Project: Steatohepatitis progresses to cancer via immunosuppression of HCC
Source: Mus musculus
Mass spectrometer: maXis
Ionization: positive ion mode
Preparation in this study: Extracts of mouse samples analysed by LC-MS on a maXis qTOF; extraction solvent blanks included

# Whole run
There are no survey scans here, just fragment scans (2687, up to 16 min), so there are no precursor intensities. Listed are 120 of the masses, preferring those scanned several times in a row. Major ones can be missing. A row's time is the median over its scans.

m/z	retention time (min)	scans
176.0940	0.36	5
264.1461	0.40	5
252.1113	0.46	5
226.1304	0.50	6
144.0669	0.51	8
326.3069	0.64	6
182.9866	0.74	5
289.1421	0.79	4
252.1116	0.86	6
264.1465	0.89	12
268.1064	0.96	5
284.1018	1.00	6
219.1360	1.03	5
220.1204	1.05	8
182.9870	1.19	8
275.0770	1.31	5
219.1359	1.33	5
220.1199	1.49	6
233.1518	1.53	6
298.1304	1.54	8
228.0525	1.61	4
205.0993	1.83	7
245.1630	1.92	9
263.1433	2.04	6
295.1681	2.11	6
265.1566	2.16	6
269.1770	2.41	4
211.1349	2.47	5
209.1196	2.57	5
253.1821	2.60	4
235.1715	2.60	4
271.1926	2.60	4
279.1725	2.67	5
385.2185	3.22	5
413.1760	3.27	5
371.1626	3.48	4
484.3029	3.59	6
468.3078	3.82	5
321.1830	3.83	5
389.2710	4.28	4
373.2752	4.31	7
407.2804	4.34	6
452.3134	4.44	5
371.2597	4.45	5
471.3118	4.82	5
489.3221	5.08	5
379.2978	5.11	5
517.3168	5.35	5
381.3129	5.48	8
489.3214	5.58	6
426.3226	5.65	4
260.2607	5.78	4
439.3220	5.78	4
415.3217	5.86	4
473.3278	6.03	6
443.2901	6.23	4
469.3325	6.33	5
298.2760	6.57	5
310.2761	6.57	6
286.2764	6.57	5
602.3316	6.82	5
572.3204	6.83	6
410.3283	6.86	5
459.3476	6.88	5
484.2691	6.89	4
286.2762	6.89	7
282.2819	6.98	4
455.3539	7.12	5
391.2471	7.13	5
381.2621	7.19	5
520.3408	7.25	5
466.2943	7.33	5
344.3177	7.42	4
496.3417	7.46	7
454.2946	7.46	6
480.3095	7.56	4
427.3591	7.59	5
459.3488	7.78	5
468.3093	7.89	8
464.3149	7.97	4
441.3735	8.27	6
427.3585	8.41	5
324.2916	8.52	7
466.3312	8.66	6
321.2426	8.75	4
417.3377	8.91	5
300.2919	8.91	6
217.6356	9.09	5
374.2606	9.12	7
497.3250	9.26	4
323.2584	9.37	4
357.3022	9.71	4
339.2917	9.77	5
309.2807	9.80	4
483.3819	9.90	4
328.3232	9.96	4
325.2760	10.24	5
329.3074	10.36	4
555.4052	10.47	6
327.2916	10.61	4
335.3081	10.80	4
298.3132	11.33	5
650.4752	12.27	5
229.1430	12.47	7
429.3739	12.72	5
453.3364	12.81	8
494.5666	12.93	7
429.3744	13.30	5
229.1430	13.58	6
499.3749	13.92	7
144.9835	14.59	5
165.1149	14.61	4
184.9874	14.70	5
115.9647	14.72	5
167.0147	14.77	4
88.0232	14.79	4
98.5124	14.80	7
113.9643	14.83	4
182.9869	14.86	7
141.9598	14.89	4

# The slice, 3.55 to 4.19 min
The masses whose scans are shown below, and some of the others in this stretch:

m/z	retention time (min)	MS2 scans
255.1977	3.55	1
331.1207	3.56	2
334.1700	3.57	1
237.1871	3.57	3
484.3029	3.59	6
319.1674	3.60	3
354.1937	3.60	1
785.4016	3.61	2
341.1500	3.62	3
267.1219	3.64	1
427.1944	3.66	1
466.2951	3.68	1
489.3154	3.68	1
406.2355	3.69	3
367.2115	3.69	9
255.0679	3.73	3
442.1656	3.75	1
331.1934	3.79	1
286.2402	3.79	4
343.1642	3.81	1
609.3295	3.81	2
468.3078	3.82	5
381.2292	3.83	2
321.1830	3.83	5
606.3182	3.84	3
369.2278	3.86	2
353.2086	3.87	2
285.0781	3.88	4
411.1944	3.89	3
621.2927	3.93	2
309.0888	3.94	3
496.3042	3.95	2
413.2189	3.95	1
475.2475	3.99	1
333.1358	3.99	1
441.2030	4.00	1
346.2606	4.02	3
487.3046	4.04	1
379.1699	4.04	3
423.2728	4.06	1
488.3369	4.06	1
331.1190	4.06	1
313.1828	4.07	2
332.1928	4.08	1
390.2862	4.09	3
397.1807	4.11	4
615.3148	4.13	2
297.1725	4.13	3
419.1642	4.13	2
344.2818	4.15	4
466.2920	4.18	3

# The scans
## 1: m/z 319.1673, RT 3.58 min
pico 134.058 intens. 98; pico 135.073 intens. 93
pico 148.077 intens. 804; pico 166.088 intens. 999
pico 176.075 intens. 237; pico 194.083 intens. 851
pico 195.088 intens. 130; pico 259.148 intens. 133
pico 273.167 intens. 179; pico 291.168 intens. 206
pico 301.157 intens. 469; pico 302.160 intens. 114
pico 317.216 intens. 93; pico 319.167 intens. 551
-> Ion formula probably C17H23N2O4+. A better scan would help confirm this.
Candidates for C17H22N2O4 [M+H]+, with the chance of each: CCc1c(Cc2[nH]c(C(=O)O)c(C)c2CC)[nH]c(C(=O)O)c1C, p=0.27; CCCN(C)C(=O)c1onc(-c2ccc(OC)cc2)c1C(C)O, p=0.07; none of these, p=0.66
Assigned peaks: 148.077: C9H10NO+; 166.088: C9H12NO2+; 194.083: C10H12NO3+; 301.157: C17H21N2O3+; 319.167: C17H23N2O4+ (precursor)

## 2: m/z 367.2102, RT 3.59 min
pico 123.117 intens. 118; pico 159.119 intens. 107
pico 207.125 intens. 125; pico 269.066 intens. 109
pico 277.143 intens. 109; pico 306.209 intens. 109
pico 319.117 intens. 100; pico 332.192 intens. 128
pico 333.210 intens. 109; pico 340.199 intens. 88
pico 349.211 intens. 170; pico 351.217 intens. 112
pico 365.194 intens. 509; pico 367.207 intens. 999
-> Losses from the precursor: HCN to 340.199. Fragments with one fitting formula: 123.117 C9H15+.

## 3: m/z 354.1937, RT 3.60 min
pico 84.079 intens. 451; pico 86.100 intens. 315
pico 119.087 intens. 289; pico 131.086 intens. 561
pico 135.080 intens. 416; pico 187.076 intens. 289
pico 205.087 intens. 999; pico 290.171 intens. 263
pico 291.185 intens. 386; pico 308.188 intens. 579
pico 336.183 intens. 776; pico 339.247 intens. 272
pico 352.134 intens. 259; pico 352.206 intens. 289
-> Ion formula probably C18H28NO6+. A better scan would help confirm this.
Assigned peaks: 119.087: C9H11+; 131.086: C10H11+; 135.080: C9H11O+; 187.076: C12H11O2+; 205.087: C12H13O3+; 308.188: C17H26NO4+; 336.183: C18H26NO5+

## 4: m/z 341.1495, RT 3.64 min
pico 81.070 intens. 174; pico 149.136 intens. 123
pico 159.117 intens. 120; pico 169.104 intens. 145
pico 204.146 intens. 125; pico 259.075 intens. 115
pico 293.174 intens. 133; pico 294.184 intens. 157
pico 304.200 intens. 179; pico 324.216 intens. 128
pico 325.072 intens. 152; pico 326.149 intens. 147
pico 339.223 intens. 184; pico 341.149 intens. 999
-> Ion formula probably C17H22N2NaO4+. Another ion of the same compound would help confirm this.

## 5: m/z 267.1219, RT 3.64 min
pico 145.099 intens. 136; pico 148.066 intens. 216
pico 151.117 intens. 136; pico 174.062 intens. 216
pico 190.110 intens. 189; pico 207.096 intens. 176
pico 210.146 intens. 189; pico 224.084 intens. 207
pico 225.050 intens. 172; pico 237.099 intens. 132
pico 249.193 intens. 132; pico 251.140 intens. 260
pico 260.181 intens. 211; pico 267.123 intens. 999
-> Ion formula probably C12H20NaO5+. Another ion of the same compound would help confirm this. Much of the strong signal is not assigned to this ion.

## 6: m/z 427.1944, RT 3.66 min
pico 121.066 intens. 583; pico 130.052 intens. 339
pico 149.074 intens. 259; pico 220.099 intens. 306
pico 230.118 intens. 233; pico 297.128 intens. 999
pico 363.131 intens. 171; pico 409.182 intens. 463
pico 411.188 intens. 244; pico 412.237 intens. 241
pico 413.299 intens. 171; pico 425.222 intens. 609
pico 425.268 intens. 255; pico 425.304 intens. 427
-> Losses from the precursor: H2O to 409.182.

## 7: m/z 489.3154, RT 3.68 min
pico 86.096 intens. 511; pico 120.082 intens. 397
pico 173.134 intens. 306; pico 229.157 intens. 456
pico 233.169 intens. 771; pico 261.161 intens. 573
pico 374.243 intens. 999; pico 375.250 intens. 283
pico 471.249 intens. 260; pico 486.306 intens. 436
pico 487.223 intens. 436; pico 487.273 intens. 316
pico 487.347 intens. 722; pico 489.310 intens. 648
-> Fragments with one fitting formula: 173.134 C13H17+, 120.082 C8H10N+, 86.096 C5H12N+.

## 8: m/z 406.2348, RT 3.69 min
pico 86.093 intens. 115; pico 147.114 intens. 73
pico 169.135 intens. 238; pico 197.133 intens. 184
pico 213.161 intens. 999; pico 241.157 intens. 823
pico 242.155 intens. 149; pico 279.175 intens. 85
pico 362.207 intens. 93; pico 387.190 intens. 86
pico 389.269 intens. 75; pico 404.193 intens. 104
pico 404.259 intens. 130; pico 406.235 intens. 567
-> Likely formula C21H31N3O5 ([M+H]+, ion C21H32N3O5+). Class: Carboxylic acids and derivatives.
Assigned peaks: 147.114: C6H15N2O2+; 169.135: C9H17N2O+; 197.133: C15H17+; 213.161: C11H21N2O2+; 241.157: C12H21N2O3+; 242.155: C16H20NO+; 279.175: C20H23O+; 362.207: C19H28N3O4+; 406.235: C21H32N3O5+ (precursor)

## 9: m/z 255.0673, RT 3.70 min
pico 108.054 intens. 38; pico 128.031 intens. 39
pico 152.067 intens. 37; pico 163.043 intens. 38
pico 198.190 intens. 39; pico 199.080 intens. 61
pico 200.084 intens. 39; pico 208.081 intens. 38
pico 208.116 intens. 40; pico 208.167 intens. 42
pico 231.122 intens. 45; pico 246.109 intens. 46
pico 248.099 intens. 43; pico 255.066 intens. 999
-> Ion formula probably C15H11O4+. A better scan would help confirm this.

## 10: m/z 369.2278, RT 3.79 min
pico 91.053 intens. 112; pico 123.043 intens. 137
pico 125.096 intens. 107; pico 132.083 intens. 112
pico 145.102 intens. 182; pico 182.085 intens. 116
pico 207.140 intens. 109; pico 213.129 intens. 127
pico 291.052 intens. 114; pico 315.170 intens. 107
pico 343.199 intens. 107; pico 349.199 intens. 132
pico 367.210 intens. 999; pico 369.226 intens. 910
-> Ion formula probably C20H33O6+. Another ion of the same compound would help confirm this.

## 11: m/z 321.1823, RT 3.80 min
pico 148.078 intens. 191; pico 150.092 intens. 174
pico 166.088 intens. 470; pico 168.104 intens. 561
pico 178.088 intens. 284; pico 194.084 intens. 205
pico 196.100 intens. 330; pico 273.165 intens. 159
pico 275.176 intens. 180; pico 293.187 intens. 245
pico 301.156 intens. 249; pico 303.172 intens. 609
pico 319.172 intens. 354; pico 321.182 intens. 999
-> Likely formula C17H24N2O4 ([M+H]+, ion C17H25N2O4+).
Assigned peaks: 148.078: C9H10NO+; 150.092: C9H12NO+; 166.088: C9H12NO2+; 168.104: C9H14NO2+; 178.088: C10H12NO2+; 275.176: C16H23N2O2+; 293.187: C16H25N2O3+; 303.172: C17H23N2O3+; 321.182: C17H25N2O4+ (precursor)

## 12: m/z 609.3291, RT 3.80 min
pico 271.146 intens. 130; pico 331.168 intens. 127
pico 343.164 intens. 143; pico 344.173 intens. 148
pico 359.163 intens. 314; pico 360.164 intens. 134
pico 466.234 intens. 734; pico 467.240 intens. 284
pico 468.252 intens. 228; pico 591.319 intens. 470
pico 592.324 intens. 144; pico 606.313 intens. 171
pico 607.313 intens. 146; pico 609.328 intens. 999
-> Likely formula C33H44N4O7 ([M+H]+, ion C33H45N4O7+). Class: Tetrapyrroles and derivatives.
Assigned peaks: 271.146: C16H19N2O2+; 344.173: C16H26NO7+; 466.234: C26H32N3O5+; 591.319: C33H43N4O6+; 609.328: C33H45N4O7+ (precursor)

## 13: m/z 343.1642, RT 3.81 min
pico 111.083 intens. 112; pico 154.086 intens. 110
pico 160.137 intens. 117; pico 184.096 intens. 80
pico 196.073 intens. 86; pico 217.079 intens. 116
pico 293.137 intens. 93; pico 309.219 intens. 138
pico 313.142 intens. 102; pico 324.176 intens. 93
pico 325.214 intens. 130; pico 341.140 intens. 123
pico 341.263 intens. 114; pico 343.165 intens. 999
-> Comes out with scan 11, and together they fit one molecule, C17H24N2O4, as [M+H]+ there and [M+Na]+ here. The ion is then C17H24N2NaO4+.

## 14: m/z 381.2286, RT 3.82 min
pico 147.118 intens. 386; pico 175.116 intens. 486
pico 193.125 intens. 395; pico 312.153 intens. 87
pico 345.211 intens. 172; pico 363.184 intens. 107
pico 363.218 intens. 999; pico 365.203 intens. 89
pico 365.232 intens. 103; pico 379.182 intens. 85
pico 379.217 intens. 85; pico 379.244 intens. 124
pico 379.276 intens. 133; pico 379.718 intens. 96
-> Ion formula probably C21H33O6+. A better scan would help confirm this.

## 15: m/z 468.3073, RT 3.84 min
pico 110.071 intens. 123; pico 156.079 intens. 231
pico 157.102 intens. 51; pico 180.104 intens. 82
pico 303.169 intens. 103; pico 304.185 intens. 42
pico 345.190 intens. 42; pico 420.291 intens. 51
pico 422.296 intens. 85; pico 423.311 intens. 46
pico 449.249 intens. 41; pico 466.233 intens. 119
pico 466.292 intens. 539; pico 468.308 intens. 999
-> Ion formula probably C24H42N3O6+. A better scan would help confirm this.

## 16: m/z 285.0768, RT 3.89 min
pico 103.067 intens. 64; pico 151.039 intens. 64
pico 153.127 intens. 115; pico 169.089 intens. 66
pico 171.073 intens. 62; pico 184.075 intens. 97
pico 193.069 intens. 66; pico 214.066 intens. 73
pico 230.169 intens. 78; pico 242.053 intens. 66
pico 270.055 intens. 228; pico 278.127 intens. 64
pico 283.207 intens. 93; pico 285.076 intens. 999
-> Unassigned.

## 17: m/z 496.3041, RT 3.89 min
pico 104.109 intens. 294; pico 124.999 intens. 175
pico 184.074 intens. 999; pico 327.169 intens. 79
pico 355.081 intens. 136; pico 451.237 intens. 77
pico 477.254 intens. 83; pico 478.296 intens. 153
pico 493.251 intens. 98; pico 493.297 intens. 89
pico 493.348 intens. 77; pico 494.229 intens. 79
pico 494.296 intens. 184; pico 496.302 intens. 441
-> Likely formula C23H46NO8P ([M+H]+, ion C23H47NO8P+). Class: Glycerophospholipids.
Assigned peaks: 124.999: C2H6O4P+; 184.074: C5H15NO4P+; 478.296: C23H45NO7P+; 496.302: C23H47NO8P+ (precursor)

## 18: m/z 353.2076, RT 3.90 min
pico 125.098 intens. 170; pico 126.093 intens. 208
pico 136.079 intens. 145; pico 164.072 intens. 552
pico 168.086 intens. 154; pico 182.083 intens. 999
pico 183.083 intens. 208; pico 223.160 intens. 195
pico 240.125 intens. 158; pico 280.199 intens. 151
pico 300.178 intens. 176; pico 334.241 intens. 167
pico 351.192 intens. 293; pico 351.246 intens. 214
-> Ion formula probably C18H29N2O5+. A better scan would help confirm this.

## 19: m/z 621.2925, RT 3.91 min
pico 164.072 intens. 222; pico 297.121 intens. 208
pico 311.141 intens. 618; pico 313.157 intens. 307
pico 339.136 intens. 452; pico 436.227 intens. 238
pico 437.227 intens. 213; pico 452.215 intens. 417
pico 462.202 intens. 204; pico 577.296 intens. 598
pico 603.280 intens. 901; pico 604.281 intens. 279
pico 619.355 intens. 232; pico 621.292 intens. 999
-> Likely formula C33H40N4O8 ([M+H]+, ion C33H41N4O8+). Class: Tetrapyrroles and derivatives.
Assigned peaks: 164.072: C9H10NO2+; 297.121: C12H17N4O5+; 313.157: C18H21N2O3+; 339.136: C19H19N2O4+; 603.280: C33H39N4O7+; 621.292: C33H41N4O8+ (precursor)

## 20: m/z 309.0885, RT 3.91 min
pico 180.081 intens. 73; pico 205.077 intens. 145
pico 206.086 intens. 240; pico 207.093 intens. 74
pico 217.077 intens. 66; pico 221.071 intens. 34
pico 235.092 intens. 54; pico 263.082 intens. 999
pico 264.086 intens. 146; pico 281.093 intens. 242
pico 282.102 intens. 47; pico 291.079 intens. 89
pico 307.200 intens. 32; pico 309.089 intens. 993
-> [M+H]+ of C17H12N2O4, probably Flazin, O=C(O)c1cc2c([nH]c3ccccc32)c(-c2ccc(CO)o2)n1. Class: Harmala alkaloids.
Candidates for C17H12N2O4 [M+H]+, with the chance of each: Flazin, O=C(O)c1cc2c([nH]c3ccccc32)c(-c2ccc(CO)o2)n1, p=0.79; none of these, p=0.21
Assigned peaks: 180.081: C13H10N+; 205.077: C14H9N2+; 207.093: C14H11N2+; 217.077: C15H9N2+; 263.082: C16H11N2O2+; 281.093: C16H13N2O3+; 291.079: C17H11N2O3+; 309.089: C17H13N2O4+ (precursor)

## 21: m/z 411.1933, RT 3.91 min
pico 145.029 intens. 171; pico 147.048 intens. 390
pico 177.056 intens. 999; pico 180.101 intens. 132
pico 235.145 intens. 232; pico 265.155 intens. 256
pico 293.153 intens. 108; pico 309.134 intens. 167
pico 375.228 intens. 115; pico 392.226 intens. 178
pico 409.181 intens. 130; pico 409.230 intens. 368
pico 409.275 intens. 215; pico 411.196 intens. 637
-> Ion formula probably C23H27N2O5+.
Candidates for C23H26N2O5 [M+H]+, with the chance of each: COc1cc(C=CC(=O)NCCCCNC(=O)C=Cc2ccc(O)cc2)ccc1O, p=0.38; none of these, p=0.62
Assigned peaks: 145.029: C9H5O2+; 177.056: C10H9O3+; 235.145: C13H19N2O2+; 265.155: C14H21N2O3+; 411.196: C23H27N2O5+ (precursor)

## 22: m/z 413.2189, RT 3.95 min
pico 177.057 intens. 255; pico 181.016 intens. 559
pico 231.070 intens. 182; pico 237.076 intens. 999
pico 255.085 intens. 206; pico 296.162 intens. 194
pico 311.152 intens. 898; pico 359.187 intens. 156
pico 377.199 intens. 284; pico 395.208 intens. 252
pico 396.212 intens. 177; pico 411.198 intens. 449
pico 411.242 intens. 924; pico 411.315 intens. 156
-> Losses from the precursor: H2O to 395.208, 2 H2O to 377.199, 3 H2O to 359.187.

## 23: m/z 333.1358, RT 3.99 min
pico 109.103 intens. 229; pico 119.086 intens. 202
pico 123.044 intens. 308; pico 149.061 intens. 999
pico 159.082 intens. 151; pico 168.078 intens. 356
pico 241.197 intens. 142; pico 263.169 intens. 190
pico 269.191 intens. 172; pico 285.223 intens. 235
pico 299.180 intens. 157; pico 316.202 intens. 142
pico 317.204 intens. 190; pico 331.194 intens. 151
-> Ion formula probably C18H21O6+. A better scan would help confirm this.

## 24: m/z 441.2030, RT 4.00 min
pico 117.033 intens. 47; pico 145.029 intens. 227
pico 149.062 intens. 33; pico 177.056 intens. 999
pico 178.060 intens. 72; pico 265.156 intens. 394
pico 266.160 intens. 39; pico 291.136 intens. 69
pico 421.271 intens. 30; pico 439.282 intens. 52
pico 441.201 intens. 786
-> Tentative: Diferuloyl putrescine (C24H28N2O6, [M+H]+), COc1cc(C=CC(=O)NCCCCNC(=O)C=Cc2ccc(O)c(OC)c2)ccc1O, or a close isomer. Belongs to Phenols.
Assigned peaks: 117.033: C8H5O+; 145.029: C9H5O2+; 177.056: C10H9O3+; 265.156: C14H21N2O3+; 291.136: C15H19N2O4+; 441.201: C24H29N2O6+ (precursor)

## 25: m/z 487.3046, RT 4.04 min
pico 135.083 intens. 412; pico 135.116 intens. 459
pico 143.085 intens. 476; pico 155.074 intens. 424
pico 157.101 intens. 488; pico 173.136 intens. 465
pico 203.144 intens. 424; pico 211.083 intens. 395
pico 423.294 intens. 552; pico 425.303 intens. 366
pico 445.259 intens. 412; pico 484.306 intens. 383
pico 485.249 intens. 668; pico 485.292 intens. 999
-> Losses from the precursor: C3H6 to 445.259.

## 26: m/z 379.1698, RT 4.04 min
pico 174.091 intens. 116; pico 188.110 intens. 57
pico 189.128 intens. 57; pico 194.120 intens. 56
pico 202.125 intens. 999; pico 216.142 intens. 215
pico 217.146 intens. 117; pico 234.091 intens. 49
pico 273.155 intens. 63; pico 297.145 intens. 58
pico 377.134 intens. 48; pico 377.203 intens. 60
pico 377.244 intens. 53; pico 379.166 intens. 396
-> Composition C19H27N2O4S+; not identified further. Another ion of the same compound would help confirm this.
Assigned peaks: 174.091: C11H12NO+; 188.110: C9H18NOS+; 189.128: C13H17O+; 194.120: C8H20NO2S+; 202.125: C13H16NO+; 216.142: C11H22NOS+; 217.146: C11H21O4+; 234.091: C16H12NO+; 297.145: C18H21N2S+; 379.166: C19H27N2O4S+ (precursor)

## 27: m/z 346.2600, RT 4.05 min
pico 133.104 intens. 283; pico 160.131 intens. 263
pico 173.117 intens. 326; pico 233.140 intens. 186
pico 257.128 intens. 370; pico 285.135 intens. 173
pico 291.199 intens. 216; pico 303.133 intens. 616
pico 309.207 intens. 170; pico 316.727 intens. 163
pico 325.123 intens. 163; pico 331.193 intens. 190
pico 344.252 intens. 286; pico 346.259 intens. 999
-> Ion formula probably C18H36NO5+. This spectrum alone may not be enough to confirm it. Much of the strong signal is not assigned to this ion.

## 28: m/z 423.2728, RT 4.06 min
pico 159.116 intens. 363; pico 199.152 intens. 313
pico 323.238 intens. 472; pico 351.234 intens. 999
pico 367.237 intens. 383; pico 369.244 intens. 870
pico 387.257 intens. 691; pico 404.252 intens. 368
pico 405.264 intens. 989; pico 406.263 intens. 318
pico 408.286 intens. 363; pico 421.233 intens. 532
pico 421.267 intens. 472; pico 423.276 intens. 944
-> Composition C24H39O6+; not identified further. A better scan would help confirm this.
Candidates for C24H38O6 [M+H]+, with the chance of each: CC(CCC(=O)O)C1CCC2C3C(O)CC4CC(O)CCC4(C)C3C(=O)C(O)C12C, p=0.11; CC(CCC(=O)O)C1CCC2C3C(O)CC4CC(O)CCC4(C)C3(O)CC(=O)C12C, p=0.11; none of these, p=0.78
Assigned peaks: 159.116: C12H15+; 323.238: C23H31O+; 351.234: C24H31O2+; 369.244: C24H33O3+; 387.257: C24H35O4+; 405.264: C24H37O5+; 423.276: C24H39O6+ (precursor)

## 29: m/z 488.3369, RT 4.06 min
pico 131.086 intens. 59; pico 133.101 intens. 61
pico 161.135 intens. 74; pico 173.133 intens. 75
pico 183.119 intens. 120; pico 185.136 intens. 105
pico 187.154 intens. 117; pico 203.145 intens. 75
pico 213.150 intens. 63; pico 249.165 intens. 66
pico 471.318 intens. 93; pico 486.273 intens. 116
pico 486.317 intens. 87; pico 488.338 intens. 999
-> Ion formula probably C29H46NO5+. A better scan would help confirm this.

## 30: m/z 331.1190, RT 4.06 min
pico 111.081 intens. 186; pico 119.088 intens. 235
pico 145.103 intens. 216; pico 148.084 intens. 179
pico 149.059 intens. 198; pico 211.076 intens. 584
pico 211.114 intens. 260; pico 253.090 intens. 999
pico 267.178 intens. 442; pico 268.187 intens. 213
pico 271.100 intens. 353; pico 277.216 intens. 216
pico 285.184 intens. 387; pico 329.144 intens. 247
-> Ion formula probably C18H19O6+. Much of the strong signal is not assigned to this ion.

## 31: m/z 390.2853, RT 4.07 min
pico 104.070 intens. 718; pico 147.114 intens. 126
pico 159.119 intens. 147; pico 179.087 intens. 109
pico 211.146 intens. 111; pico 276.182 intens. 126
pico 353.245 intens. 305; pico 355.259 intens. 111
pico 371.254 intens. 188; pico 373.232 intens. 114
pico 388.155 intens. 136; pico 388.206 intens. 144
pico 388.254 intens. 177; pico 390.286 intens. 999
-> Fragments with one fitting formula: 104.070 C4H10NO2+.

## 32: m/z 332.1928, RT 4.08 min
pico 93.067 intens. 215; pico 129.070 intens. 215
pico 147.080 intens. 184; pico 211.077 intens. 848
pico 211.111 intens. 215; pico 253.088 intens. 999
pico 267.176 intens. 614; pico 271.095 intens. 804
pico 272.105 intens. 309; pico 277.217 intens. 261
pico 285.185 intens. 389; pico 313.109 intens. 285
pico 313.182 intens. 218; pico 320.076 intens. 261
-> Ion formula probably C16H30NO4S+. A better scan would help confirm this. Much of the strong signal is not assigned to this ion.

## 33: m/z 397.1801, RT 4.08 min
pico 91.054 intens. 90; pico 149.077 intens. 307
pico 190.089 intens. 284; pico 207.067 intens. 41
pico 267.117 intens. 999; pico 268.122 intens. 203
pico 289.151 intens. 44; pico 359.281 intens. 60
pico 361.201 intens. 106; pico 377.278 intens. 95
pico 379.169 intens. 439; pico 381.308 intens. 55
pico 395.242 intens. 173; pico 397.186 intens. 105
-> Likely formula C19H28N2O5S ([M+H]+, ion C19H29N2O5S+).
Candidates for C19H28N2O5S [M+H]+, with the chance of each: CC(C)(CO)C(O)C(=O)NCCC(=O)NCCSC(=O)Cc1ccccc1 (in silico), p=0.22; none of these, p=0.78
Assigned peaks: 91.054: C7H7+; 190.089: C11H12NO2+; 207.067: C11H11O4+; 267.117: C13H19N2O2S+; 379.169: C19H27N2O4S+

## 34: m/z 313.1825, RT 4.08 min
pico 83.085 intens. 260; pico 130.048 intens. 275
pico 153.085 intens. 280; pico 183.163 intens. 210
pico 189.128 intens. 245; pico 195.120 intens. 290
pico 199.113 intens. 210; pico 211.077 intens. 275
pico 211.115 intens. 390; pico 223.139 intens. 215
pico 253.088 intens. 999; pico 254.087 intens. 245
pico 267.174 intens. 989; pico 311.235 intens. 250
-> Ion formula probably C20H25O3+. A better scan would help confirm this. Much of the strong signal is not assigned to this ion.

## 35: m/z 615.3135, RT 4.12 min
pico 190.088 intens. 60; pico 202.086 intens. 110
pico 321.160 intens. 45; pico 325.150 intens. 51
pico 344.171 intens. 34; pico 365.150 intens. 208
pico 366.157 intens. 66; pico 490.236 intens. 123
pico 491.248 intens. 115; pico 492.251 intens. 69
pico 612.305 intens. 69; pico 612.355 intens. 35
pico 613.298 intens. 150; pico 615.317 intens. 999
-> Likely formula C33H44N4O6 ([M+Na]+, ion C33H44N4NaO6+). A better scan would help confirm this.
Candidates for C33H44N4O6 [M+Na]+, with the chance of each: Urobilinogen, CCC1=C(C)C(Cc2[nH]c(Cc3[nH]c(CC4NC(=O)C(C)=C4CC)c(C)c3CCC(=O)O)c(CCC(=O)O)c2C)NC1=O, p=0.34; none of these, p=0.66
Assigned peaks: 190.088: C11H12NO2+; 615.317: C33H44N4NaO6+ (precursor)

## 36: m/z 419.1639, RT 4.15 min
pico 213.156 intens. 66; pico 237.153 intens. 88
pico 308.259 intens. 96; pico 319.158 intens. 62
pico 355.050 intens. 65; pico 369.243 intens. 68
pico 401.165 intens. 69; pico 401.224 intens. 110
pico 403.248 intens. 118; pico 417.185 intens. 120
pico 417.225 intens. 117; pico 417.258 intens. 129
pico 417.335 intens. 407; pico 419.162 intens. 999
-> Elutes with scan 33, and together they fit one molecule, C19H28N2O5S, as [M+H]+ there and [M+Na]+ here. The ion is then C19H28N2NaO5S+.

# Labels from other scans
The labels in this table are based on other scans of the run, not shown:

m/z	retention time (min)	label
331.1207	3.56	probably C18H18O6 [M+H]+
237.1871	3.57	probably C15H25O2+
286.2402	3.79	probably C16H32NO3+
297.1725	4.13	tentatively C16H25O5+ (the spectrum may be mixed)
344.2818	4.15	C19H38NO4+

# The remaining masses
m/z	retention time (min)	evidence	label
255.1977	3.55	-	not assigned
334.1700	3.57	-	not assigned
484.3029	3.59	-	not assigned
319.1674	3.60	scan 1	tentatively C17H23N2O4+
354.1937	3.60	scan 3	tentatively C18H28NO6+
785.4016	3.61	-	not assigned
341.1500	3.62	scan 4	tentatively C17H22N2NaO4+
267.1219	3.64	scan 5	tentatively C12H20NaO5+ (the spectrum may be mixed)
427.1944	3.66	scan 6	not assigned
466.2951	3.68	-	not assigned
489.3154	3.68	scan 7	not assigned
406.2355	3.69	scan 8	probably C21H31N3O5 [M+H]+
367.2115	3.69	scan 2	not assigned
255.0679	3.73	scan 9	tentatively C15H11O4+
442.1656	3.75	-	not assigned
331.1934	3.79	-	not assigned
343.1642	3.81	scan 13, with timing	probably [M+Na]+ of the molecule that gives 321.1830 (C17H24N2O4)
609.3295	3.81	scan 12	probably C33H44N4O7 [M+H]+
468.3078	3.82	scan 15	tentatively C24H42N3O6+
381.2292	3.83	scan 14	tentatively C21H33O6+
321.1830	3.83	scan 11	probably C17H24N2O4 [M+H]+
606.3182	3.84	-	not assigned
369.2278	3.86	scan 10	tentatively C20H33O6+
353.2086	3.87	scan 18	tentatively C18H29N2O5+
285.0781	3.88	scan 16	not assigned
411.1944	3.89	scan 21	tentatively C23H27N2O5+
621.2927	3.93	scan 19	probably C33H40N4O8 [M+H]+
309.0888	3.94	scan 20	likely Flazin, C17H12N2O4 [M+H]+
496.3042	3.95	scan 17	probably C23H46NO8P [M+H]+
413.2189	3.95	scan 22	not assigned
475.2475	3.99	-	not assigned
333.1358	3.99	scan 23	tentatively C18H21O6+
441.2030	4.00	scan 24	tentatively Diferuloyl putrescine or an isomer, C24H28N2O6 [M+H]+
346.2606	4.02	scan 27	tentatively C18H36NO5+ (the spectrum may be mixed)
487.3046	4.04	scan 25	not assigned
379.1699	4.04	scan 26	probably C19H27N2O4S+
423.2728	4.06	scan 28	probably C24H39O6+
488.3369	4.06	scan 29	tentatively C29H46NO5+
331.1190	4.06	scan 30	tentatively C18H19O6+ (the spectrum may be mixed)
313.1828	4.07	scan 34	tentatively C20H25O3+ (the spectrum may be mixed)
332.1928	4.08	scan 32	tentatively C16H30NO4S+ (the spectrum may be mixed)
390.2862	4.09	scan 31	not assigned
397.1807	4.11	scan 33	probably C19H28N2O5S [M+H]+
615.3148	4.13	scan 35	probably C33H44N4O6 [M+Na]+
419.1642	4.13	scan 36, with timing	probably [M+Na]+ of the molecule that gives 397.1807 (C19H28N2O5S)
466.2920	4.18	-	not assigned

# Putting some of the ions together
- At 3.83 min, 2 masses probably come from one molecule, C17H24N2O4: 321.1830 [M+H]+ and 343.1642 [M+Na]+.
- At 4.11 min, 2 masses probably come from one molecule, C19H28N2O5S: 397.1807 [M+H]+ and 419.1642 [M+Na]+.